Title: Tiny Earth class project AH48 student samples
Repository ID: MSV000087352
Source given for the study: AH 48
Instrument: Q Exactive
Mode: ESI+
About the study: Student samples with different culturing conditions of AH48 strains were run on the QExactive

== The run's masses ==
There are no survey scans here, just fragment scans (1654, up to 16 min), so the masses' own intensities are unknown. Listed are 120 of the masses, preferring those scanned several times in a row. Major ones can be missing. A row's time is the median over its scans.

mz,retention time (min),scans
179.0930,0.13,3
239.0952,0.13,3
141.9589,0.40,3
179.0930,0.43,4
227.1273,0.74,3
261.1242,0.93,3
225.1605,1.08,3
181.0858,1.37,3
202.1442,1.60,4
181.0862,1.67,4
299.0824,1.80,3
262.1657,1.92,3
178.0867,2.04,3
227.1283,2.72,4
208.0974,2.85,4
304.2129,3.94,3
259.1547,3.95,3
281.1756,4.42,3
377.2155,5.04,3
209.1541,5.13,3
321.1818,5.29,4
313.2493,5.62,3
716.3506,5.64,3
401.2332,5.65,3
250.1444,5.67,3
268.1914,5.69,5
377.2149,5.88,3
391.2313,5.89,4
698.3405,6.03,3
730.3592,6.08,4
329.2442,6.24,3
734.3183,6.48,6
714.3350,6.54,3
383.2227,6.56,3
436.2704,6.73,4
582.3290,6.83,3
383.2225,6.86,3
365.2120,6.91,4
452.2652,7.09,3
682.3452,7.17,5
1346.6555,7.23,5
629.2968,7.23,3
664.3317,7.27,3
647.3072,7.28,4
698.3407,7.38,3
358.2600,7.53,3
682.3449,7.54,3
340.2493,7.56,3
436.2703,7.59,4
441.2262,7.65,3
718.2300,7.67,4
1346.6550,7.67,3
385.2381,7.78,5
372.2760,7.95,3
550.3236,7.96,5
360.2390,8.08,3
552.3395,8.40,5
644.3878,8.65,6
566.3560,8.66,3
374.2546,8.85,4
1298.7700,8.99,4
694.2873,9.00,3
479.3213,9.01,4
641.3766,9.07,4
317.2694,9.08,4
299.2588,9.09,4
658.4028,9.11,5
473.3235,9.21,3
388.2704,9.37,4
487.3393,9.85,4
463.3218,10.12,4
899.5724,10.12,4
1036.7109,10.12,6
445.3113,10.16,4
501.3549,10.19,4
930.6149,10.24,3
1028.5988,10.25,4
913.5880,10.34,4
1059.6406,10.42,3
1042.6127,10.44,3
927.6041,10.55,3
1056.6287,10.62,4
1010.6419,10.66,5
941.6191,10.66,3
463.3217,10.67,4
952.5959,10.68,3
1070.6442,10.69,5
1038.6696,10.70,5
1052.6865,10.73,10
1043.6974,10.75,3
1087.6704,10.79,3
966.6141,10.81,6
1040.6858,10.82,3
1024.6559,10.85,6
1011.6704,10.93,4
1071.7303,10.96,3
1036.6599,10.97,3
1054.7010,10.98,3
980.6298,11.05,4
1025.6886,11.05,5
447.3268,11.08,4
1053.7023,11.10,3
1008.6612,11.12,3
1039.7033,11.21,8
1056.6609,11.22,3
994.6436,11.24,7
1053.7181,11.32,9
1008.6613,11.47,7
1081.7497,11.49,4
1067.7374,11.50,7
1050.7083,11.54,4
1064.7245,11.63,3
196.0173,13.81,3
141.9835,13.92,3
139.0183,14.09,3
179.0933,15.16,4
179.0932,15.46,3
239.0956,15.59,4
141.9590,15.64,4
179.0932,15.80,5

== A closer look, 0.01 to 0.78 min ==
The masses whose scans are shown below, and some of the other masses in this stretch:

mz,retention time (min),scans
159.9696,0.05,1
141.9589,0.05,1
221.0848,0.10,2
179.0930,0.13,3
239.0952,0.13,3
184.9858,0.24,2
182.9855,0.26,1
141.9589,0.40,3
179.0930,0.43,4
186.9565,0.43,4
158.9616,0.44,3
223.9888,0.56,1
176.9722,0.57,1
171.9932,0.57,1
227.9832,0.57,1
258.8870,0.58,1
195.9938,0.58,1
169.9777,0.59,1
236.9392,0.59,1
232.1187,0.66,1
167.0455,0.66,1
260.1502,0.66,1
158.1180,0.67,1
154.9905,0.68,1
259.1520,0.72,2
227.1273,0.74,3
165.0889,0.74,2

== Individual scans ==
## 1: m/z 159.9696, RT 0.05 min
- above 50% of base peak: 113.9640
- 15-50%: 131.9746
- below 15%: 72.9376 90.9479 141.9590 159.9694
Likely inorganic or metal-containing ion.

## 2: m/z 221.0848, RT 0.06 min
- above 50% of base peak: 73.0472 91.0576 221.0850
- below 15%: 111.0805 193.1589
Likely metal adduct ion. A better scan would help confirm this.

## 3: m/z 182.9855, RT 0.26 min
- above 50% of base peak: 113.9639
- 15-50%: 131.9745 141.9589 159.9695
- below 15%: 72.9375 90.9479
Likely inorganic or metal-containing ion.

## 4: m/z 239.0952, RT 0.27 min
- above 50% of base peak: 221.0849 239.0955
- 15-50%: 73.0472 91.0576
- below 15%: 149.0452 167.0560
Likely siloxane background ion.

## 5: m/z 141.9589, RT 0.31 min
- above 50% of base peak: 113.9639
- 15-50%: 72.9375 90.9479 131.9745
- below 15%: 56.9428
Likely inorganic or metal-containing ion.

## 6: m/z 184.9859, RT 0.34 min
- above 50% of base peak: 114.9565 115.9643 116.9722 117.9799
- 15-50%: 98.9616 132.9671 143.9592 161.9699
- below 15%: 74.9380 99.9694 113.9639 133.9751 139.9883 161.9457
Likely inorganic or metal-containing ion.

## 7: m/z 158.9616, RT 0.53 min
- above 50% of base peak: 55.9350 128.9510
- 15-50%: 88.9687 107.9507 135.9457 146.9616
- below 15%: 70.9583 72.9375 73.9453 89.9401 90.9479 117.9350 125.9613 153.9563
Likely salt cluster ion.

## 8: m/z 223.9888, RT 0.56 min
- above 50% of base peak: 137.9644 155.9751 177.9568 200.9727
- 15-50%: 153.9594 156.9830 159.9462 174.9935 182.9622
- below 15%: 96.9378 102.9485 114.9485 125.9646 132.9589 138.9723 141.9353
Likely inorganic or metal-containing ion.

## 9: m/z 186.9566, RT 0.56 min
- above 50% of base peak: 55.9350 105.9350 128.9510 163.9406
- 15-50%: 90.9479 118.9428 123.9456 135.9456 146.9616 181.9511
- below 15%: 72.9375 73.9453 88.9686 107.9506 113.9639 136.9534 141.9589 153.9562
Likely inorganic or metal-containing ion.

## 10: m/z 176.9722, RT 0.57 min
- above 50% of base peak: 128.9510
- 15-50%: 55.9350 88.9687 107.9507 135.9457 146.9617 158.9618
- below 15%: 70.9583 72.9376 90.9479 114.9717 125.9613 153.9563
Likely inorganic or metal-containing ion.

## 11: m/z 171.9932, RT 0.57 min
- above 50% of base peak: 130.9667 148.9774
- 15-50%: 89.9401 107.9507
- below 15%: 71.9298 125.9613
Likely inorganic or metal-containing ion.

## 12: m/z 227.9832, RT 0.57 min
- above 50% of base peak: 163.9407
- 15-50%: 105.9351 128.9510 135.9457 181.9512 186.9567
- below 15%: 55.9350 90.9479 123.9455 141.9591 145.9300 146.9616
Likely inorganic or metal-containing ion.

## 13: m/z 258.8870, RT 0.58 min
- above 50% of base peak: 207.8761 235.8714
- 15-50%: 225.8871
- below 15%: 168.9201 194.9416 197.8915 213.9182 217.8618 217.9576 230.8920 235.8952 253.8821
Probably not a sample metabolite as such: iron adduct ion, Fe2C4H5NO5+.

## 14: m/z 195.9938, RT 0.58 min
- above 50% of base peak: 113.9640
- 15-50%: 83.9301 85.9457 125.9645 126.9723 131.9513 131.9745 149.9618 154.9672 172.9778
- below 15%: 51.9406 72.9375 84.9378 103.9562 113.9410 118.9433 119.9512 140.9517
Likely inorganic or metal-containing ion.

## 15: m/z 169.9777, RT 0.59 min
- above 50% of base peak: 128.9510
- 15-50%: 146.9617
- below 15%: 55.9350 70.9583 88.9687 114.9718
Likely inorganic or metal-containing ion.

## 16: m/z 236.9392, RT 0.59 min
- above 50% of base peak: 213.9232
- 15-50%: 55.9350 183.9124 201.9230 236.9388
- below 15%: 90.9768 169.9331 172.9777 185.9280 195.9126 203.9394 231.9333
Likely inorganic or metal-containing ion.

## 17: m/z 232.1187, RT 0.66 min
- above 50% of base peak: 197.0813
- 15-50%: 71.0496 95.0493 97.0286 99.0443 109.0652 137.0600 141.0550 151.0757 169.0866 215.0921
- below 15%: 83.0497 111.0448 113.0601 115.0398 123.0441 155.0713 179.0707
C10H18NO5+; most likely C10H14O5 as [M+NH4]+. No structure assigned.
Peak formulas, by exact mass:
71.0496: C4H7O+
83.0497: C5H7O+
95.0493: C6H7O+
97.0286: C5H5O2+
99.0443: C5H7O2+
109.0652: C7H9O+
111.0448: C6H7O2+
113.0601: C6H9O2+
115.0398: C5H7O3+
123.0441: C7H7O2+
137.0600: C8H9O2+
141.0550: C7H9O3+
151.0757: C9H11O2+
155.0713: C8H11O3+
169.0866: C9H13O3+
179.0707: C10H11O3+
197.0813: C10H13O4+
215.0921: C10H15O5+

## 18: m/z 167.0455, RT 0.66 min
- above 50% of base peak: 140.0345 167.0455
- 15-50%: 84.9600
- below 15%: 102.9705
C7H7N2O3+; most likely C7H6N2O3 as [M+H]+. No structure assigned. Class: Pyridines and derivatives.
Peak formulas, by exact mass:
140.0345: C6H6NO3+
167.0455: C7H7N2O3+ (precursor)
Possible structures for C7H6N2O3 [M+H]+ (probability):
6-carbamoylpyridine-2-carboxylic acid, NC(=O)c1cccc(C(=O)O)n1: 12%
2-carbamoylpyridine-4-carboxylic acid, NC(=O)c1cc(C(=O)O)ccn1: 8%
not listed: 80%

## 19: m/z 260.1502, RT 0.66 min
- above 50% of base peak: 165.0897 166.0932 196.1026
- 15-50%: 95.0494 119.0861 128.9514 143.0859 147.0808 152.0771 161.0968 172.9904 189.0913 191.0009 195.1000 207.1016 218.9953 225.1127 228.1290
Ion formula probably C12H22NO5+. Much of the strong signal is not assigned to this ion.

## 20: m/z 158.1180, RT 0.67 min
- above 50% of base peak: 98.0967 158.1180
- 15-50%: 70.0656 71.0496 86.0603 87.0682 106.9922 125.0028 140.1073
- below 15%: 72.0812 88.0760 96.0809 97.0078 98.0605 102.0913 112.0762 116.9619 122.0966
C8H16NO2+; most likely C8H15NO2 as [M+H]+. No structure assigned.
Peak formulas, by exact mass:
70.0656: C4H8N+
71.0496: C4H7O+
72.0812: C4H10N+
86.0603: C4H8NO+
88.0760: C4H10NO+
96.0809: C6H10N+
98.0605: C5H8NO+
98.0967: C6H12N+
102.0913: C5H12NO+
112.0762: C6H10NO+
122.0966: C8H12N+
140.1073: C8H14NO+
158.1180: C8H16NO2+ (precursor)

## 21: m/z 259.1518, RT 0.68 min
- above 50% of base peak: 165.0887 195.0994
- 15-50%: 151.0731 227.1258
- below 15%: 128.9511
C9H19N6O3+; most likely C9H18N6O3 as [M+H]+. No structure assigned. Class: Triazines.
Peak formulas, by exact mass:
165.0887: C6H9N6+
195.0994: C7H11N6O+
227.1258: C8H15N6O2+
Possible structures for C9H18N6O3 [M+H]+ (probability):
COCNc1nc(NCOC)nc(NCOC)n1: 45%
COCNc1nc(N)nc(N(COC)COC)n1: 24%
not listed: 31%

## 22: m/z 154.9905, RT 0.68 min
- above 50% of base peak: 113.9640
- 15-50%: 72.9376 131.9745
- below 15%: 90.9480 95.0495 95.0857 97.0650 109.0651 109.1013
Likely inorganic or metal-containing ion.

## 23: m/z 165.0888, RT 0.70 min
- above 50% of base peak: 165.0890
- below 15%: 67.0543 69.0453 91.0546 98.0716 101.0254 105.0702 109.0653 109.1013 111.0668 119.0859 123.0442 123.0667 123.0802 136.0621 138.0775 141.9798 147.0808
Ion formula C6H9N6+; adduct and structure open. A better scan would help confirm this.

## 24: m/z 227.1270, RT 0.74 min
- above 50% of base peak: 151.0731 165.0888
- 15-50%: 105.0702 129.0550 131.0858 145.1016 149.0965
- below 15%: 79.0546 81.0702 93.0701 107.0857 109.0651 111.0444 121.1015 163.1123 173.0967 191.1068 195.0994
Ion formula probably C10H20NaO4+. The call may need more than this one scan.
Peak formulas, by exact mass:
79.0546: C6H7+
81.0702: C6H9+
93.0701: C7H9+
105.0702: C8H9+
107.0857: C8H11+
109.0651: C7H9O+
111.0444: C6H7O2+
121.1015: C9H13+
129.0550: C6H9O3+
131.0858: C10H11+
149.0965: C10H13O+
151.0731: C7H12NaO2+
165.0888: C8H14NaO2+
195.0994: C9H16NaO3+

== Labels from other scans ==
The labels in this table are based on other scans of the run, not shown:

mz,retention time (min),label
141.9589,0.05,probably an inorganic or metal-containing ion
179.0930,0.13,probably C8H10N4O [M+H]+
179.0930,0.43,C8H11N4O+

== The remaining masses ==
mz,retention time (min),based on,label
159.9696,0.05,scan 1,probably an inorganic or metal-containing ion
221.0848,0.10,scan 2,probably a metal adduct ion
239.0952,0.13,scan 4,probably a siloxane background ion
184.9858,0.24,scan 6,probably an inorganic or metal-containing ion
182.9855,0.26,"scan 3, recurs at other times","probably an inorganic or metal-containing ion (perhaps background, or a peak's tail)"
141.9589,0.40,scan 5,probably an inorganic or metal-containing ion
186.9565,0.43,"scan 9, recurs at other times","probably an inorganic or metal-containing ion (perhaps background, or a peak's tail)"
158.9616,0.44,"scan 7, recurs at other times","probably a salt cluster ion (perhaps background, or a peak's tail)"
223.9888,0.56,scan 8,probably an inorganic or metal-containing ion
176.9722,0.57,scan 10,probably an inorganic or metal-containing ion
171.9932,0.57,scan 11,probably an inorganic or metal-containing ion
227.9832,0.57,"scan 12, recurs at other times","probably an inorganic or metal-containing ion (perhaps background, or a peak's tail)"
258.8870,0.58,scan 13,probably an iron adduct ion
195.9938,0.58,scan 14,probably an inorganic or metal-containing ion
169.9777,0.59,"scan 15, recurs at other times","probably an inorganic or metal-containing ion (perhaps background, or a peak's tail)"
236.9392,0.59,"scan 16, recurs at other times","probably an inorganic or metal-containing ion (perhaps background, or a peak's tail)"
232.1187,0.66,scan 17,probably C10H14O5 [M+NH4]+
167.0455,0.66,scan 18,probably C7H6N2O3 [M+H]+
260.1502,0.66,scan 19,tentatively C12H22NO5+ (the spectrum may be mixed)
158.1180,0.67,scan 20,probably C8H15NO2 [M+H]+
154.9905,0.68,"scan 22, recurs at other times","probably an inorganic or metal-containing ion (perhaps background, or a peak's tail)"
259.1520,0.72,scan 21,probably C9H18N6O3 [M+H]+
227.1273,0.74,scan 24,tentatively C10H20NaO4+
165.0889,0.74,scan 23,probably C6H9N6+